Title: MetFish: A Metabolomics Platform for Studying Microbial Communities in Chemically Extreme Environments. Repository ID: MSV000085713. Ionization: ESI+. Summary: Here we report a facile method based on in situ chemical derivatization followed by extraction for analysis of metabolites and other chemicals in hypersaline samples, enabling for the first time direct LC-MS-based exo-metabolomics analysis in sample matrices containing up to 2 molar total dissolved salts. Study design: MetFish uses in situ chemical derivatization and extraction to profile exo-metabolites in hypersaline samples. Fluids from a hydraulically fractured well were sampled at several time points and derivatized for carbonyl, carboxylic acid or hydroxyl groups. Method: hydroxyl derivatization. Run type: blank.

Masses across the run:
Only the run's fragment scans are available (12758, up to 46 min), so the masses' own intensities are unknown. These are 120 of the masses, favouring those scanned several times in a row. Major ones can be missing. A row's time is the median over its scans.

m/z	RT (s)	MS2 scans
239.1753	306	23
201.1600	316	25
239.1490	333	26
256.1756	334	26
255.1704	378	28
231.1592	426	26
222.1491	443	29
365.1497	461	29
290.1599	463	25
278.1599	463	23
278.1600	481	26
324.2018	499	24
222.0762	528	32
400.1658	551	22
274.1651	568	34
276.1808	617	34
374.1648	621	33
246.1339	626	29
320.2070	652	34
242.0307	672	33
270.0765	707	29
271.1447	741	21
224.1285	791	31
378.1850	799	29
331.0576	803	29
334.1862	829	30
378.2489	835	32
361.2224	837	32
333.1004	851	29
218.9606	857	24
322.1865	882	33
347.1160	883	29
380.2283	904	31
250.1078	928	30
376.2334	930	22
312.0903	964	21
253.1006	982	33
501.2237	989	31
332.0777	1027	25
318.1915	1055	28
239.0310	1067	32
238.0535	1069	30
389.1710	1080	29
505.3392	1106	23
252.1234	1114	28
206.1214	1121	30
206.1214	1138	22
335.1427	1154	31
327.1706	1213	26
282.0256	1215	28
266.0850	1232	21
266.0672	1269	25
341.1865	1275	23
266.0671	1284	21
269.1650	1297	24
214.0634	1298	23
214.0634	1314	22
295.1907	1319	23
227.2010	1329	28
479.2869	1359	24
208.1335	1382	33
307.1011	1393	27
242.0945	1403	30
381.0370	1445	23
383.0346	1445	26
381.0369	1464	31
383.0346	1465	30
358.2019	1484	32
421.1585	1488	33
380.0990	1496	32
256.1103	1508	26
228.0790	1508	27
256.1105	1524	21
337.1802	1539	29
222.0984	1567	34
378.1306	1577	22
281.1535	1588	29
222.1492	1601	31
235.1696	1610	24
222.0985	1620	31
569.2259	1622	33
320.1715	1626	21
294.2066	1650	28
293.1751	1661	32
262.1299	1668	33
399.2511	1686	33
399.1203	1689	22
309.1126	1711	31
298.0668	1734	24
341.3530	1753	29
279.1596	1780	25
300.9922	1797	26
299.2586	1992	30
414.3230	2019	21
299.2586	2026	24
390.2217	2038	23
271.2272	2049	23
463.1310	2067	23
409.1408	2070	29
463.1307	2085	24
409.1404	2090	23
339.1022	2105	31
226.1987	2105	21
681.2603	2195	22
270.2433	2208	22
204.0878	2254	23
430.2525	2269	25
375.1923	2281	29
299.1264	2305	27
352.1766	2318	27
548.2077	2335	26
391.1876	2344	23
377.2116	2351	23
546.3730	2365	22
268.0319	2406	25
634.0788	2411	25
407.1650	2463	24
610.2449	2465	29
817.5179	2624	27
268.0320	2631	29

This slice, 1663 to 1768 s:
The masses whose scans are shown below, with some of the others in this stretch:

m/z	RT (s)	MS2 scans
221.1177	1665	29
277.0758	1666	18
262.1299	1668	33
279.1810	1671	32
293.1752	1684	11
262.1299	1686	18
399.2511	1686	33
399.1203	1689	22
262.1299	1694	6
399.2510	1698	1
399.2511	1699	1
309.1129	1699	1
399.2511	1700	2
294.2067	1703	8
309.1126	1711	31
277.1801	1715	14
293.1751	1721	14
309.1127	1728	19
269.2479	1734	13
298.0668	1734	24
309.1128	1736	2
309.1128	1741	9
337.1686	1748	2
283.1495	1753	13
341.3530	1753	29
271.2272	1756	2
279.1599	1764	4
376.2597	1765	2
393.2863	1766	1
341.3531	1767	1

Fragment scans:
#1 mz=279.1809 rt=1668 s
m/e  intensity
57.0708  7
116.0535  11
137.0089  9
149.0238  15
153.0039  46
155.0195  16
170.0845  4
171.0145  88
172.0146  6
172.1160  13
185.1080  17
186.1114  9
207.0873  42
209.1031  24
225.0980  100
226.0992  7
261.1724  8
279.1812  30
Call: Tentative composition C13H27O6+. The call may need more than this one scan. Some main peaks are unassigned, so the spectrum may be mixed.

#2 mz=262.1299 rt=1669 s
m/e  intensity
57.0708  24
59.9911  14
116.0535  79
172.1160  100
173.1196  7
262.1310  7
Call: C12H24NOS2+; most likely C12H23NOS2 as [M+H]+. No structure assigned. (p = 0.85).
Assigned peaks:
262.1310 C12H24NOS2+ precursor
172.1160 C9H18NS+ (C3H6OS lost)
116.0535 C5H10NS+
59.9911 CH2NS+
57.0708 C4H9+
Possible structures for C12H23NOS2 [M+H]+ (probability):
CCCCN(CCCC)C(=S)SCC(C)=O (in silico) (15%)
CCCCN(CCCC)C(=S)SCC1CO1 (in silico) (3%)
not listed (82%)

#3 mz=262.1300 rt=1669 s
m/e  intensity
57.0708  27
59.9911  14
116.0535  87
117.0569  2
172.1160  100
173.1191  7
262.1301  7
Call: C12H24NOS2+; most likely C12H23NOS2 as [M+H]+. No structure assigned. (p = 0.85).
Assigned peaks:
262.1301 C12H24NOS2+ precursor
172.1160 C9H18NS+ (C3H6OS lost)
116.0535 C5H10NS+
59.9911 CH2NS+
57.0708 C4H9+
Possible structures for C12H23NOS2 [M+H]+ (probability):
CCCCN(CCCC)C(=S)SCC(C)=O (in silico) (15%)
CCCCN(CCCC)C(=S)SCC1CO1 (in silico) (3%)
not listed (82%)

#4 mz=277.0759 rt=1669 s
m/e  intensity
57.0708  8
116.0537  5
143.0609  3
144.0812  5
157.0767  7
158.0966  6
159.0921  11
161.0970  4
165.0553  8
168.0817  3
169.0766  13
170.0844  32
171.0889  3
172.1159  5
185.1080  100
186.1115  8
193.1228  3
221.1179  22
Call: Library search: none. Ranked ion formulas (unconfirmed): C12H13N4O2S+, score 0.53. If right, neutral C12H12N4O2S, [M+H]+. Assuming C12H13N4O2S+: fragments: 185.1080 C12H13N2+, 169.0766 C11H9N2+, 159.0921 C10H11N2+, 158.0966 C11H12N+, 157.0767 C10H9N2+, 144.0812 C10H10N+, 57.0708 C4H9+.

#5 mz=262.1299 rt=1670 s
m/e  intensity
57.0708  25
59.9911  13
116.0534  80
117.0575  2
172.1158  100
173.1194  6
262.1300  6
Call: C12H24NOS2+; most likely C12H23NOS2 as [M+H]+. No structure assigned. (p = 0.85).
Assigned peaks:
262.1300 C12H24NOS2+ precursor
172.1158 C9H18NS+ (C3H6OS lost)
116.0534 C5H10NS+
59.9911 CH2NS+
57.0708 C4H9+
Possible structures for C12H23NOS2 [M+H]+ (probability):
CCCCN(CCCC)C(=S)SCC(C)=O (in silico) (15%)
CCCCN(CCCC)C(=S)SCC1CO1 (in silico) (3%)
not listed (82%)

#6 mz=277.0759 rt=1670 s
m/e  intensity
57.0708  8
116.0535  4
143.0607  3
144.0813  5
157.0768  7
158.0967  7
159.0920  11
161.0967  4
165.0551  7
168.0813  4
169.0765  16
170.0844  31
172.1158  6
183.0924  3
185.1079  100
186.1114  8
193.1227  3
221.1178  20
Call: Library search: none. Ranked ion formulas (unconfirmed): C12H13N4O2S+, score 0.66. If right, neutral C12H12N4O2S, [M+H]+. Assuming C12H13N4O2S+: assigned product ions: 185.1079 C12H13N2+, 169.0765 C11H9N2+, 159.0920 C10H11N2+, 158.0967 C11H12N+, 157.0768 C10H9N2+, 144.0813 C10H10N+, 57.0708 C4H9+.

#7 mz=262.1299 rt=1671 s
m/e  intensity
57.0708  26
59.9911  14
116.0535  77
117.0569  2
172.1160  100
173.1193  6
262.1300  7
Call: C12H24NOS2+; most likely C12H23NOS2 as [M+H]+. No structure assigned. (p = 0.85).
Assigned peaks:
262.1300 C12H24NOS2+ precursor
172.1160 C9H18NS+ (C3H6OS lost)
116.0535 C5H10NS+
59.9911 CH2NS+
57.0708 C4H9+
Possible structures for C12H23NOS2 [M+H]+ (probability):
CCCCN(CCCC)C(=S)SCC(C)=O (in silico) (15%)
CCCCN(CCCC)C(=S)SCC1CO1 (in silico) (3%)
not listed (82%)

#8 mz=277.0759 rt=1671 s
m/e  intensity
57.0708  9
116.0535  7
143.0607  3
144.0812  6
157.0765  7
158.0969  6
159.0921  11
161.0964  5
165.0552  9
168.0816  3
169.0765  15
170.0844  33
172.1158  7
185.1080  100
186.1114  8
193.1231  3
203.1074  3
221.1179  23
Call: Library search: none. Ranked ion formulas (unconfirmed): C12H13N4O2S+, score 0.60. If right, neutral C12H12N4O2S, [M+H]+. Assuming C12H13N4O2S+: fragments: 185.1080 C12H13N2+, 169.0765 C11H9N2+, 159.0921 C10H11N2+, 158.0969 C11H12N+, 157.0765 C10H9N2+, 144.0812 C10H10N+, 57.0708 C4H9+.

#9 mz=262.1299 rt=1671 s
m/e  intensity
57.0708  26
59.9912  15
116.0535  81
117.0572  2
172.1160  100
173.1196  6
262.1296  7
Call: C12H24NOS2+; most likely C12H23NOS2 as [M+H]+. No structure assigned. (p = 0.85).
Assigned peaks:
262.1296 C12H24NOS2+ precursor
172.1160 C9H18NS+ (C3H6OS lost)
116.0535 C5H10NS+
59.9912 CH2NS+
57.0708 C4H9+
Possible structures for C12H23NOS2 [M+H]+ (probability):
CCCCN(CCCC)C(=S)SCC(C)=O (in silico) (15%)
CCCCN(CCCC)C(=S)SCC1CO1 (in silico) (3%)
not listed (82%)

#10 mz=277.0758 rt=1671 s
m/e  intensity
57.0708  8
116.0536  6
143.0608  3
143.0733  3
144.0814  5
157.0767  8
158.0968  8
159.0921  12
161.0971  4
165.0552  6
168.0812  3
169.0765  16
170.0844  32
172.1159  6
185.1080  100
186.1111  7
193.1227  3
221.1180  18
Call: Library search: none. Ranked ion formulas (unconfirmed): C12H13N4O2S+, score 0.77. If right, neutral C12H12N4O2S, [M+H]+. Assuming C12H13N4O2S+: assigned ions: 185.1080 C12H13N2+, 169.0765 C11H9N2+, 159.0921 C10H11N2+, 158.0968 C11H12N+, 157.0767 C10H9N2+, 144.0814 C10H10N+, 57.0708 C4H9+.

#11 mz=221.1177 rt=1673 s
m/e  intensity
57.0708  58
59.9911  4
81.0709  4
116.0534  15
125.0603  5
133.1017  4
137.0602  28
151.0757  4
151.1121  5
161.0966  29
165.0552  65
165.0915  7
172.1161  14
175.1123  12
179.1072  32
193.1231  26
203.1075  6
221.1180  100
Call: The ion is C13H17O3+. (p = 1.00).
Assigned peaks:
221.1180 C13H17O3+ precursor
203.1075 C13H15O2+ (H2O lost)
193.1231 C12H17O2+ (CO lost)
179.1072 C11H15O2+ (C2H2O lost)
175.1123 C12H15O+ (CH2O2 lost)
165.0915 C10H13O2+ (C3H4O lost)
165.0552 C9H9O3+ (C4H8 lost)
161.0966 C11H13O+ (C2H4O2 lost)
151.1121 C10H15O+ (C3H2O2 lost)
151.0757 C9H11O2+ (C4H6O lost)
137.0602 C8H9O2+ (C5H8O lost)
133.1017 C10H13+ (C3H4O3 lost)
125.0603 C7H9O2+ (C6H8O lost)
81.0709 C6H9+
57.0708 C4H9+

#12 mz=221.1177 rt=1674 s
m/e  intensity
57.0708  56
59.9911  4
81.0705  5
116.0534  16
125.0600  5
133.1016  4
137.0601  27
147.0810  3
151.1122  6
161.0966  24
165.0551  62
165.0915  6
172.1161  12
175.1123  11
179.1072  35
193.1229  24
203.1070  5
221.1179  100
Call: The ion is C13H17O3+. (p = 1.00).
Assigned peaks:
221.1179 C13H17O3+ precursor
203.1070 C13H15O2+ (H2O lost)
193.1229 C12H17O2+ (CO lost)
179.1072 C11H15O2+ (C2H2O lost)
175.1123 C12H15O+ (CH2O2 lost)
165.0915 C10H13O2+ (C3H4O lost)
165.0551 C9H9O3+ (C4H8 lost)
161.0966 C11H13O+ (C2H4O2 lost)
151.1122 C10H15O+ (C3H2O2 lost)
147.0810 C10H11O+ (C3H6O2 lost)
137.0601 C8H9O2+ (C5H8O lost)
133.1016 C10H13+ (C3H4O3 lost)
125.0600 C7H9O2+ (C6H8O lost)
81.0705 C6H9+
57.0708 C4H9+

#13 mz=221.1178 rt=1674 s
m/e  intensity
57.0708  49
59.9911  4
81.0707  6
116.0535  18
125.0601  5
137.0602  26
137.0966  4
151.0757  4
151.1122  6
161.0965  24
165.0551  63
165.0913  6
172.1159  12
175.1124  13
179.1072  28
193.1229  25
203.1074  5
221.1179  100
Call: The ion is C13H17O3+. (p = 1.00).
Assigned peaks:
221.1179 C13H17O3+ precursor
203.1074 C13H15O2+ (H2O lost)
193.1229 C12H17O2+ (CO lost)
179.1072 C11H15O2+ (C2H2O lost)
175.1124 C12H15O+ (CH2O2 lost)
165.0913 C10H13O2+ (C3H4O lost)
165.0551 C9H9O3+ (C4H8 lost)
161.0965 C11H13O+ (C2H4O2 lost)
151.1122 C10H15O+ (C3H2O2 lost)
151.0757 C9H11O2+ (C4H6O lost)
137.0966 C9H13O+ (C4H4O2 lost)
137.0602 C8H9O2+ (C5H8O lost)
125.0601 C7H9O2+ (C6H8O lost)
81.0707 C6H9+
57.0708 C4H9+

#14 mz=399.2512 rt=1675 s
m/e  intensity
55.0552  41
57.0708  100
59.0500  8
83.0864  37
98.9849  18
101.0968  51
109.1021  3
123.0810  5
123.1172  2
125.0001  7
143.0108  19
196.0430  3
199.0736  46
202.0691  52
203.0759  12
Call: C18H39O7P, seen as [M+H]+. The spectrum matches Tri(butoxyethyl)phosphate, O(CCOCCCC)P(=O)(OCCOCCCC)OCCOCCCC (MSI level 2).
Assigned peaks:
199.0736 C6H16O5P+
143.0108 C2H8O5P+
125.0001 C2H6O4P+
101.0968 C6H13O+
98.9849 H4O4P+
83.0864 C6H11+
59.0500 C3H7O+
57.0708 C4H9+
55.0552 C4H7+

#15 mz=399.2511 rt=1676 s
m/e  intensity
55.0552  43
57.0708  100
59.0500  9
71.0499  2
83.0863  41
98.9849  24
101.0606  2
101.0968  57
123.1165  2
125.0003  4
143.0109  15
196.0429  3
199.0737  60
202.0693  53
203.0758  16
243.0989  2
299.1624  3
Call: Putatively Tri(butoxyethyl)phosphate (C18H39O7P, [M+H]+): CCCCOCCOP(=O)(OCCOCCCC)OCCOCCCC.
Assigned peaks:
299.1624 C12H28O6P+
199.0737 C6H16O5P+
143.0109 C2H8O5P+
125.0003 C2H6O4P+
101.0968 C6H13O+
98.9849 H4O4P+
83.0863 C6H11+
59.0500 C3H7O+
57.0708 C4H9+
55.0552 C4H7+

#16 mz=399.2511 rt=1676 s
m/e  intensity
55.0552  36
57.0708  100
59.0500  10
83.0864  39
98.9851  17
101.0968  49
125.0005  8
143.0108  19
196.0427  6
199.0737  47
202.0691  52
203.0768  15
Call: Putatively Tri(butoxyethyl)phosphate (C18H39O7P, [M+H]+): CCCCOCCOP(=O)(OCCOCCCC)OCCOCCCC.
Assigned peaks:
199.0737 C6H16O5P+
143.0108 C2H8O5P+
125.0005 C2H6O4P+
101.0968 C6H13O+
98.9851 H4O4P+
83.0864 C6H11+
59.0500 C3H7O+
57.0708 C4H9+
55.0552 C4H7+

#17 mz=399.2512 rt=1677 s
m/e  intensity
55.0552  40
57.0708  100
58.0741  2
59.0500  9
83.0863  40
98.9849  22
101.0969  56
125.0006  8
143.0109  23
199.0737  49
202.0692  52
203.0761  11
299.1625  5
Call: Tri(butoxyethyl)phosphate, C18H39O7P, [M+H]+, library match (level 2). SMILES CCCCOCCOP(=O)(OCCOCCCC)OCCOCCCC.
Assigned peaks:
299.1625 C12H28O6P+
199.0737 C6H16O5P+
143.0109 C2H8O5P+
125.0006 C2H6O4P+
101.0969 C6H13O+
98.9849 H4O4P+
83.0863 C6H11+
59.0500 C3H7O+
57.0708 C4H9+
55.0552 C4H7+

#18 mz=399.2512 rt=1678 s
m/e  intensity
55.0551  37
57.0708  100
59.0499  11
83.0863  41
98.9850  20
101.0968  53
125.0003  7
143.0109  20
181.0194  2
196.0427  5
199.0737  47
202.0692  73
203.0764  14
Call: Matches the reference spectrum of Tri(butoxyethyl)phosphate. Formula C18H39O7P, ion [M+H]+, structure CCCCOCCOP(=O)(OCCOCCCC)OCCOCCCC.
Assigned peaks:
199.0737 C6H16O5P+
143.0109 C2H8O5P+
125.0003 C2H6O4P+
101.0968 C6H13O+ (*CCOCCCC)
98.9850 H4O4P+
83.0863 C6H11+
59.0499 C3H7O+
57.0708 C4H9+ (*CCCC)
55.0551 C4H7+

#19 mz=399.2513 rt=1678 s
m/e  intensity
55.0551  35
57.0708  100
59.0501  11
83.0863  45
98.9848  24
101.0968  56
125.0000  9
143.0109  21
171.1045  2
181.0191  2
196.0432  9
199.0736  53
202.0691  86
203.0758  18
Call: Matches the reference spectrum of Tri(butoxyethyl)phosphate. Formula C18H39O7P, ion [M+H]+, structure CCCCOCCOP(=O)(OCCOCCCC)OCCOCCCC.
Assigned peaks:
199.0736 C6H16O5P+
143.0109 C2H8O5P+
125.0000 C2H6O4P+
101.0968 C6H13O+
98.9848 H4O4P+
83.0863 C6H11+
59.0501 C3H7O+
57.0708 C4H9+
55.0551 C4H7+

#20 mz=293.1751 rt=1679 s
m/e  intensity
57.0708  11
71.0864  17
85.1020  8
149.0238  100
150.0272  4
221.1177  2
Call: C17H25O4+; most likely C17H24O4 as [M+H]+. No structure assigned. (p = 0.99).
Assigned peaks:
149.0238 C8H5O3+
85.1020 C6H13+
71.0864 C5H11+
57.0708 C4H9+
Possible structures for C17H24O4 [M+H]+ (probability):
monoisononyl phthalate, CC(C)CCCCCCOC(=O)c1ccccc1C(=O)O (11%)
2-nonoxycarbonylbenzoic acid, CCCCCCCCCOC(=O)c1ccccc1C(=O)O (9%)
not listed (80%)

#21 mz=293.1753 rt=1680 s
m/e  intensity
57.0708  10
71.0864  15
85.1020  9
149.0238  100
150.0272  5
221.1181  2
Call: C17H25O4+; most likely C17H24O4 as [M+H]+. No structure assigned. (p = 0.99). Class: Benzene and substituted derivatives.
Assigned peaks:
149.0238 C8H5O3+
85.1020 C6H13+
71.0864 C5H11+
57.0708 C4H9+
Possible structures for C17H24O4 [M+H]+ (probability):
monoisononyl phthalate, CC(C)CCCCCCOC(=O)c1ccccc1C(=O)O (11%)
2-nonoxycarbonylbenzoic acid, CCCCCCCCCOC(=O)c1ccccc1C(=O)O (9%)
not listed (80%)

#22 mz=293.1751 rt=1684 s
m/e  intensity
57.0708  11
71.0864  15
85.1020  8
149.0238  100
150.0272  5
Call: C17H25O4+; most likely C17H24O4 as [M+H]+. No structure assigned. (p = 0.98).
Assigned peaks:
149.0238 C8H5O3+
85.1020 C6H13+
71.0864 C5H11+
57.0708 C4H9+
Possible structures for C17H24O4 [M+H]+ (probability):
monoisononyl phthalate, CC(C)CCCCCCOC(=O)c1ccccc1C(=O)O (11%)
2-nonoxycarbonylbenzoic acid, CCCCCCCCCOC(=O)c1ccccc1C(=O)O (9%)
not listed (80%)

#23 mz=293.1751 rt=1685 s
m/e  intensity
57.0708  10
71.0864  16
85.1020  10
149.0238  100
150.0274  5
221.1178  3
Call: C17H25O4+; most likely C17H24O4 as [M+H]+. No structure assigned. (p = 0.98).
Assigned peaks:
149.0238 C8H5O3+
85.1020 C6H13+
71.0864 C5H11+
57.0708 C4H9+
Possible structures for C17H24O4 [M+H]+ (probability):
monoisononyl phthalate, CC(C)CCCCCCOC(=O)c1ccccc1C(=O)O (11%)
2-nonoxycarbonylbenzoic acid, CCCCCCCCCOC(=O)c1ccccc1C(=O)O (9%)
not listed (80%)

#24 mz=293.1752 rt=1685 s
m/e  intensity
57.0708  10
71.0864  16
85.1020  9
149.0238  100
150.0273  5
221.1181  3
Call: C17H25O4+; most likely C17H24O4 as [M+H]+. No structure assigned. (p = 0.98).
Assigned peaks:
149.0238 C8H5O3+
85.1020 C6H13+
71.0864 C5H11+
57.0708 C4H9+
Possible structures for C17H24O4 [M+H]+ (probability):
monoisononyl phthalate, CC(C)CCCCCCOC(=O)c1ccccc1C(=O)O (11%)
2-nonoxycarbonylbenzoic acid, CCCCCCCCCOC(=O)c1ccccc1C(=O)O (9%)
not listed (80%)

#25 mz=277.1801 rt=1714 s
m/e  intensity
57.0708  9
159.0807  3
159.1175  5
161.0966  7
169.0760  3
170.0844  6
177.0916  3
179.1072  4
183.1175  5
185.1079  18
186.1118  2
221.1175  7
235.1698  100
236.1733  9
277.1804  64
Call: C17H25O3+; most likely C17H24O3 as [M+H]+. No structure assigned. (p = 0.94).
Assigned peaks:
277.1804 C17H25O3+ precursor
235.1698 C15H23O2+ (C2H2O lost)
183.1175 C14H15+
179.1072 C11H15O2+ (C6H10O lost)
161.0966 C11H13O+
159.1175 C12H15+
57.0708 C4H9+

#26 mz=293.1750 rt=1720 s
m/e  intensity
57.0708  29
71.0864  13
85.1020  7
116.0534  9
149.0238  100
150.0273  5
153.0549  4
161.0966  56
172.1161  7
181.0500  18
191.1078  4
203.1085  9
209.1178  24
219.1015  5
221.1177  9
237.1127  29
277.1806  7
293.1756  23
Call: C17H25O4+; most likely C17H24O4 as [M+H]+. No structure assigned. (p = 0.96). Class: Benzene and substituted derivatives.
Assigned peaks:
293.1756 C17H25O4+ precursor
237.1127 C13H17O4+ (C4H8 lost)
221.1177 C13H17O3+ (C4H8O lost)
209.1178 C12H17O3+ (C5H8O lost)
203.1085 C13H15O2+ (C4H10O2 lost)
181.0500 C9H9O4+
161.0966 C11H13O+
153.0549 C8H9O3+
149.0238 C8H5O3+
85.1020 C6H13+
71.0864 C5H11+
57.0708 C4H9+

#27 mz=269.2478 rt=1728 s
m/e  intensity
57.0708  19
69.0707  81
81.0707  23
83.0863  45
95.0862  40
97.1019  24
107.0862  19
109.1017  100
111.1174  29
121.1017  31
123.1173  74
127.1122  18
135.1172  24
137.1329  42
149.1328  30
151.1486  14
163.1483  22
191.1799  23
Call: C17H33O2+; most likely C17H32O2 as [M+H]+. No structure assigned. (p = 0.86).
Assigned peaks:
191.1799 C14H23+
151.1486 C11H19+
137.1329 C10H17+
135.1172 C10H15+
127.1122 C8H15O+
123.1173 C9H15+
121.1017 C9H13+
111.1174 C8H15+
109.1017 C8H13+
107.0862 C8H11+
97.1019 C7H13+
95.0862 C7H11+
83.0863 C6H11+
81.0707 C6H9+
69.0707 C5H9+
57.0708 C4H9+
Possible structures for C17H32O2 [M+H]+ (probability):
CC(O)CC1C(C)(O)CCC2C(C)(C)CCCC21C (16%)
not listed (84%)

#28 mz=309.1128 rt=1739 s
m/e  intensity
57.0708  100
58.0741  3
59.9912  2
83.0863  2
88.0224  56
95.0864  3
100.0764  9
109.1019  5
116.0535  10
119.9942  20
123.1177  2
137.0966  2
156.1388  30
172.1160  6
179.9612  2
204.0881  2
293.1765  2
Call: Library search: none. No confident formula. By mass alone: 100.0764 C5H10NO+, 57.0708 C4H9+.

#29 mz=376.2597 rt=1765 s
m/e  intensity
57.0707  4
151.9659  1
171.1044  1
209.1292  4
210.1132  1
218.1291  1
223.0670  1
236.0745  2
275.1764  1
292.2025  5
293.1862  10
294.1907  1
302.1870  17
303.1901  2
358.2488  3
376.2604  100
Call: [M+H]+ of C21H33N3O3, probably CC(C)(C)C(=O)Nc1cc(NC(=O)C(C)(C)C)cc(NC(=O)C(C)(C)C)c1. (p = 0.76).
Assigned peaks:
376.2604 C21H34N3O3+ precursor
302.1870 C17H24N3O2+ (C4H10O lost)
292.2025 C16H26N3O2+ (*Nc1cc(NC(=O)C(C)(C)C)cc(NC(=O)C(C)(C)C)c1)
275.1764 C16H23N2O2+ (*c1cc(NC(=O)C(C)(C)C)cc(NC(=O)C(C)(C)C)c1)
218.1291 C12H16N3O+
210.1132 C11H16NO3+
209.1292 C11H17N2O2+
57.0707 C4H9+ (*C(C)(C)C)
Possible structures for C21H33N3O3 [M+H]+ (probability):
CC(C)(C)C(=O)Nc1cc(NC(=O)C(C)(C)C)cc(NC(=O)C(C)(C)C)c1 (76%)
not listed (24%)

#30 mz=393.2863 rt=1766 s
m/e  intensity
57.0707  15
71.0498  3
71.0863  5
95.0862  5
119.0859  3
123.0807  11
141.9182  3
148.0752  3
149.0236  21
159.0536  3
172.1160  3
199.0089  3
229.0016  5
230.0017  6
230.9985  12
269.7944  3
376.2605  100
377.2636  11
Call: Tentative composition C21H37N4O3+. Another ion of the same compound would help confirm this. (p = 0.77).
Assigned peaks:
376.2605 C21H34N3O3+ (NH3 lost)
149.0236 C8H5O3+
123.0807 C8H11O+
95.0862 C7H11+
71.0863 C5H11+
57.0707 C4H9+

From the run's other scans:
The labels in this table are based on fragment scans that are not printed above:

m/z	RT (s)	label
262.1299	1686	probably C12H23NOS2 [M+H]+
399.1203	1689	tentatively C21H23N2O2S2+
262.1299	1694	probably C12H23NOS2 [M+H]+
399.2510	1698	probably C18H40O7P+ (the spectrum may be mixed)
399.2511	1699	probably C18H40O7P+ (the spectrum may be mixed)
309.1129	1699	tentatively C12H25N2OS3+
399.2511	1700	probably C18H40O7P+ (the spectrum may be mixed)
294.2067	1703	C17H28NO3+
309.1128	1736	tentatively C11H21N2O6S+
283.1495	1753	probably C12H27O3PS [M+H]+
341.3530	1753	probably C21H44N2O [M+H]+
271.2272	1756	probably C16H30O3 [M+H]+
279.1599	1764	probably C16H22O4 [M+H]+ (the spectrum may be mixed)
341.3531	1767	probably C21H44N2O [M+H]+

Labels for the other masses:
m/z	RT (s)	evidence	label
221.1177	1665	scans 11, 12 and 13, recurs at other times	C13H17O3+ (perhaps background, or a peak's tail)
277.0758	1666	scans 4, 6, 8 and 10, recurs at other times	unlabelled (perhaps background, or a peak's tail)
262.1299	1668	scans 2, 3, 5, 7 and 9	probably C12H23NOS2 [M+H]+
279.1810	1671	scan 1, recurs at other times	tentatively C13H27O6+ (the spectrum may be mixed) (perhaps background, or a peak's tail)
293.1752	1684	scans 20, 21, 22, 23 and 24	probably C17H24O4 [M+H]+
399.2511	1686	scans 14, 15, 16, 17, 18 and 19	putatively Tri(butoxyethyl)phosphate, C18H39O7P [M+H]+, usually a lab contaminant
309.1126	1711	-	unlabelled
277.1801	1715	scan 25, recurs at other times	probably C17H24O3 [M+H]+ (perhaps background, or a peak's tail)
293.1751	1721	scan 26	probably C17H24O4 [M+H]+
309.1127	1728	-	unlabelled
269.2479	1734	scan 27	probably C17H32O2 [M+H]+
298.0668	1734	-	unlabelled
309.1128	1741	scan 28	unlabelled
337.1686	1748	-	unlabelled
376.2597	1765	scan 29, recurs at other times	likely CC(C)(C)C(=O)Nc1cc(NC(=O)C(C)(C)C)cc(NC(=O)C(C)(C)C)c1, C21H33N3O3 [M+H]+, usually a lab contaminant (perhaps background, or a peak's tail)
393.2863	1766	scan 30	tentatively C21H37N4O3+